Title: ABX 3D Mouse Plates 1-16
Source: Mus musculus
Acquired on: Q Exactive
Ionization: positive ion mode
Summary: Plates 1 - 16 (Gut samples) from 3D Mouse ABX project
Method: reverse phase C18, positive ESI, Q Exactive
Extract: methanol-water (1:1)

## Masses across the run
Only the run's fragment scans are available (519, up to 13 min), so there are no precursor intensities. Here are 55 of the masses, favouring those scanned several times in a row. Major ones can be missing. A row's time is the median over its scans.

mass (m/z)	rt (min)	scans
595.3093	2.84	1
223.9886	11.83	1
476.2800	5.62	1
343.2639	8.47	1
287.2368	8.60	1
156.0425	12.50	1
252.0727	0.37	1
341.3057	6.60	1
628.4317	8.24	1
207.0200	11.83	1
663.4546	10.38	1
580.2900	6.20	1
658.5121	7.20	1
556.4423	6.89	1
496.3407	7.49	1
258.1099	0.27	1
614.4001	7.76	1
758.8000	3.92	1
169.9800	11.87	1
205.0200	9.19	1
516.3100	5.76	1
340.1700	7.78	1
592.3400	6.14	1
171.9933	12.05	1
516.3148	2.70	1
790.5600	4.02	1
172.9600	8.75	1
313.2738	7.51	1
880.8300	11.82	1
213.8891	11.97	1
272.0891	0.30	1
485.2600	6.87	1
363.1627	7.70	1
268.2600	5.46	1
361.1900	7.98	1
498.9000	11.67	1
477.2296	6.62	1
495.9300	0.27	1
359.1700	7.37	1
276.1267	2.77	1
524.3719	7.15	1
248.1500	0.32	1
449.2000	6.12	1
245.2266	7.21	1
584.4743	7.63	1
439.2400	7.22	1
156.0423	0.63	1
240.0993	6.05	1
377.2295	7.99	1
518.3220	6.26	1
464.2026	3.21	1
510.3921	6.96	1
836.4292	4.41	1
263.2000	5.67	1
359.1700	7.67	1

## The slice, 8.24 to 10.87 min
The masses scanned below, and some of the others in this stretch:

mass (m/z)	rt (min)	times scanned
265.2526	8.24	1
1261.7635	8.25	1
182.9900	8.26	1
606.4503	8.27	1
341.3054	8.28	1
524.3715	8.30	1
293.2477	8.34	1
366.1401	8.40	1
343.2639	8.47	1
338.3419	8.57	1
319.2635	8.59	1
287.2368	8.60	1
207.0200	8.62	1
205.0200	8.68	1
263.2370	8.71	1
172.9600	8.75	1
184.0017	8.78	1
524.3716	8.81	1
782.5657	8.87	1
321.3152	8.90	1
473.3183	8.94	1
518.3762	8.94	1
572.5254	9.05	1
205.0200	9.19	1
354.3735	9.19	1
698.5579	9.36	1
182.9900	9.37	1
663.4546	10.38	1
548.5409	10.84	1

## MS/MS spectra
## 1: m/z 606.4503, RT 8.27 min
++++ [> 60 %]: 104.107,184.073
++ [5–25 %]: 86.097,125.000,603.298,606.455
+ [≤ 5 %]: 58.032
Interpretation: Level 3: LPC 24:1 | C32H64NO7P | [M+H]+.
Assigned peaks:
606.455: C32H65NO7P+ precursor
184.073: C5H15NO4P+
125.000: C2H6O4P+
104.107: C5H14NO+
86.097: C5H12N+

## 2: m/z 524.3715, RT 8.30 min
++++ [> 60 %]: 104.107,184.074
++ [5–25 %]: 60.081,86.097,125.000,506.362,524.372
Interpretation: [M+H]+ of LPC 18:0, C26H54NO7P (rule-based lipid annotation).
Assigned peaks:
524.372: C26H55NO7P+ precursor
506.362: C26H53NO6P+ (H2O lost)
184.074: C5H15NO4P+
125.000: C2H6O4P+
104.107: C5H14NO+
86.097: C5H12N+
60.081: C3H10N+

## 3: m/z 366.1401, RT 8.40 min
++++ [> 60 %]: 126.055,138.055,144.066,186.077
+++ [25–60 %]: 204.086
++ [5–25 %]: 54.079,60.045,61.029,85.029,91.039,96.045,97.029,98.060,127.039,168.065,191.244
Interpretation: Ion formula C14H24NO10+; adduct and structure open. Estimated probability 1.00. Likely class: Organooxygen compounds.
Assigned peaks:
204.086: C8H14NO5+
186.077: C8H12NO4+
168.065: C8H10NO3+
144.066: C6H10NO3+
138.055: C7H8NO2+
127.039: C6H7O3+
126.055: C6H8NO2+
98.060: C5H8NO+
97.029: C5H5O2+
96.045: C5H6NO+
91.039: C3H7O3+
85.029: C4H5O2+
61.029: C2H5O2+
60.045: C2H6NO+

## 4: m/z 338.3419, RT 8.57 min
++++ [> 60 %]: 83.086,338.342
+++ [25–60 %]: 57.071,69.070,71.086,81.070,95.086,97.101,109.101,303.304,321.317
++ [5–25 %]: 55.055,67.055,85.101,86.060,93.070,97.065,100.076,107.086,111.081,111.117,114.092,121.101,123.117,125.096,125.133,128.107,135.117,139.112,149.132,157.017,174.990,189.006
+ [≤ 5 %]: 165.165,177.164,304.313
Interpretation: [M+H]+ of FA 22:1 amide, C22H43NO; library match, given at the level the spectrum supports.
Assigned peaks:
338.342: C22H44NO+ precursor
321.317: C22H41O+ (NH3 lost)
303.304: C22H39+ (H2O + NH3 lost)
177.164: C13H21+
149.132: C11H17+
139.112: C9H15O+
135.117: C10H15+
128.107: C7H14NO+
125.133: C9H17+
125.096: C8H13O+
123.117: C9H15+
121.101: C9H13+
114.092: C6H12NO+
111.117: C8H15+
111.081: C7H11O+
109.101: C8H13+
107.086: C8H11+
100.076: C5H10NO+
97.101: C7H13+
97.065: C6H9O+
95.086: C7H11+
93.070: C7H9+
86.060: C4H8NO+
85.101: C6H13+
83.086: C6H11+
81.070: C6H9+
71.086: C5H11+
69.070: C5H9+
67.055: C5H7+
57.071: C4H9+
55.055: C4H7+

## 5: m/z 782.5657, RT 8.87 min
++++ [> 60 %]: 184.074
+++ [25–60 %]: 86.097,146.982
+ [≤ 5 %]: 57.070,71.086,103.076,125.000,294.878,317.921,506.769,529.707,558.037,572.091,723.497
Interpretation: Ion formula C42H82NNaO8P+; adduct and structure open. Estimated probability 0.95.
Assigned peaks:
723.497: C39H73NaO8P+ (C3H9N lost)
146.982: C2H5NaO4P+
86.097: C5H12N+
71.086: C5H11+

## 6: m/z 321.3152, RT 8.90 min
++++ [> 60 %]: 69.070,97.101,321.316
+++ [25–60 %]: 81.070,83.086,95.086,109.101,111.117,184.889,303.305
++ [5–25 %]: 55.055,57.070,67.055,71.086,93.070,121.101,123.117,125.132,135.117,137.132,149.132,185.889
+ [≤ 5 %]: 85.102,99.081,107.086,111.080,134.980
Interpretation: Ion formula C22H41O+; adduct and structure open. Estimated probability 1.00. Likely class: Fatty Acyls.
Assigned peaks:
321.316: C22H41O+ precursor
303.305: C22H39+ (H2O lost)
149.132: C11H17+
137.132: C10H17+
135.117: C10H15+
125.132: C9H17+
123.117: C9H15+
121.101: C9H13+
111.117: C8H15+
111.080: C7H11O+
109.101: C8H13+
107.086: C8H11+
99.081: C6H11O+
97.101: C7H13+
95.086: C7H11+
93.070: C7H9+
85.102: C6H13+
83.086: C6H11+
81.070: C6H9+
71.086: C5H11+
69.070: C5H9+
67.055: C5H7+
57.070: C4H9+
55.055: C4H7+

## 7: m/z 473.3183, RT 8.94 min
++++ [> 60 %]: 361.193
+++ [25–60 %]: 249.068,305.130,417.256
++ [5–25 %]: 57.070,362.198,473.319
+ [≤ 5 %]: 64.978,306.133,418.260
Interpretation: C29H46O3P+; most likely C29H45O3P as [M+H]+. No structure assigned. Estimated probability 0.94.
Assigned peaks:
473.319: C29H46O3P+ precursor
417.256: C25H38O3P+ (C4H8 lost)
361.193: C21H30O3P+
305.130: C17H22O3P+
249.068: C13H14O3P+
57.070: C4H9+
Candidates for C29H45O3P [M+H]+, with the chance of each:
25% CC(C)(C)c1ccc(OP(C)(=O)Oc2ccc(C(C)(C)C)cc2C(C)(C)C)c(C(C)(C)C)c1
14% bis(2,4-ditert-butylphenyl) methyl phosphite, COP(Oc1ccc(C(C)(C)C)cc1C(C)(C)C)Oc1ccc(C(C)(C)C)cc1C(C)(C)C
11% Cc1cc(C(C)(C)C)c(OP(O)Oc2ccc(C(C)(C)C)cc2C(C)(C)C)c(C(C)(C)C)c1
50% not listed

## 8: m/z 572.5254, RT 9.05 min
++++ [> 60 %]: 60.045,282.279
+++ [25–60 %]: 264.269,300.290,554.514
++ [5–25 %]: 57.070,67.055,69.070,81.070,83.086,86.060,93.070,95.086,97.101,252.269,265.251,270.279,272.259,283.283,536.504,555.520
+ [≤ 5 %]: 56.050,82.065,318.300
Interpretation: C34H70NO5+; most likely C34H69NO5 as [M+H]+. No structure assigned. Estimated probability 0.99.
Assigned peaks:
554.514: C34H68NO4+ (H2O lost)
536.504: C34H66NO3+ (2 H2O lost)
318.300: C18H40NO3+
300.290: C18H38NO2+
282.279: C18H36NO+
272.259: C16H34NO2+
270.279: C17H36NO+
264.269: C18H34N+
252.269: C17H34N+
97.101: C7H13+
95.086: C7H11+
93.070: C7H9+
86.060: C4H8NO+
83.086: C6H11+
82.065: C5H8N+
81.070: C6H9+
69.070: C5H9+
67.055: C5H7+
60.045: C2H6NO+
57.070: C4H9+
56.050: C3H6N+

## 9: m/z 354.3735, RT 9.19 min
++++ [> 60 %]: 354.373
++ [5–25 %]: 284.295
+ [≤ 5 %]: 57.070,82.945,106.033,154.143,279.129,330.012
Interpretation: Ion formula C23H48NO+; adduct and structure open. Estimated probability 0.93.
Assigned peaks:
354.373: C23H48NO+ precursor
284.295: C18H38NO+ (C5H10 lost)
57.070: C4H9+
Candidates for C23H47NO [M+H]+, with the chance of each:
10% N-pentan-3-yloctadecanamide, CCCCCCCCCCCCCCCCCC(=O)NC(CC)CC
7% 16-methyl-N-pentan-3-ylheptadecanamide, CCC(CC)NC(=O)CCCCCCCCCCCCCCC(C)C
6% N-(3-methylbutyl)octadecanamide, CCCCCCCCCCCCCCCCCC(=O)NCCC(C)C
5% N-(3-methylbutan-2-yl)octadecanamide, CCCCCCCCCCCCCCCCCC(=O)NC(C)C(C)C
72% not listed

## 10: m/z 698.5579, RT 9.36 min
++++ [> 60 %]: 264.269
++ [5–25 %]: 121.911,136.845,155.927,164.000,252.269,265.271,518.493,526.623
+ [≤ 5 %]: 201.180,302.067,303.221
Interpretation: hexosylceramide; HexCer 18:1;O2/16:1; C40H75NO8; [M+H]+.
Assigned peaks:
518.493: C34H64NO2+
264.269: C18H34N+
252.269: C17H34N+

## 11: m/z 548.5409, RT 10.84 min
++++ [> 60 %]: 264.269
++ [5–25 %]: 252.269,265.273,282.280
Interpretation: Lipid: Cer 18:1;O2/18:0 (C36H71NO3, [M+H-H2O]+).
Assigned peaks:
282.280: C18H36NO+
264.269: C18H34N+
252.269: C17H34N+

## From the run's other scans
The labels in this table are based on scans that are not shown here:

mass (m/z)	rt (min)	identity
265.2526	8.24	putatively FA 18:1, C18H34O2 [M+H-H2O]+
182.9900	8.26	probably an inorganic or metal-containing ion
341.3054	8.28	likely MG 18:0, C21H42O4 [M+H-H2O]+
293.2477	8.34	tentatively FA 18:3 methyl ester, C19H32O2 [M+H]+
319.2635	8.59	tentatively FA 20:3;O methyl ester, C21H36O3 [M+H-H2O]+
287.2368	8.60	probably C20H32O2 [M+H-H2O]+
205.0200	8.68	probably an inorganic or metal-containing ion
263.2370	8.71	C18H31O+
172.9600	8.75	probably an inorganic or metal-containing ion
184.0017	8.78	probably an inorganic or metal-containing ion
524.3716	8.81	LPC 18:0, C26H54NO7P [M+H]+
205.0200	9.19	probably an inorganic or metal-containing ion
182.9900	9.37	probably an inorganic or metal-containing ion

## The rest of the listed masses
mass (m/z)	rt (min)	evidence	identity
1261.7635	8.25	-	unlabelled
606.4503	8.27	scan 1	LPC 24:1, C32H64NO7P [M+H]+
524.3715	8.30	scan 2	LPC 18:0, C26H54NO7P [M+H]+
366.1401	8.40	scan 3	C14H24NO10+
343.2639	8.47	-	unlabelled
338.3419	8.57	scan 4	putatively FA 22:1 amide, C22H43NO [M+H]+, usually a lab contaminant
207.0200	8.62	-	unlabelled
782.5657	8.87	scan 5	C42H82NNaO8P+
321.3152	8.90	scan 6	C22H41O+
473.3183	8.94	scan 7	probably C29H45O3P [M+H]+
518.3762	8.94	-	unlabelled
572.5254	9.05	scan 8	probably C34H69NO5 [M+H]+
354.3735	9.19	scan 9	C23H48NO+
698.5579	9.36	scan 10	HexCer 18:1;O2/16:1, C40H75NO8 [M+H]+
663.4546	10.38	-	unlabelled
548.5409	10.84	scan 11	Cer 18:1;O2/18:0, C36H71NO3 [M+H-H2O]+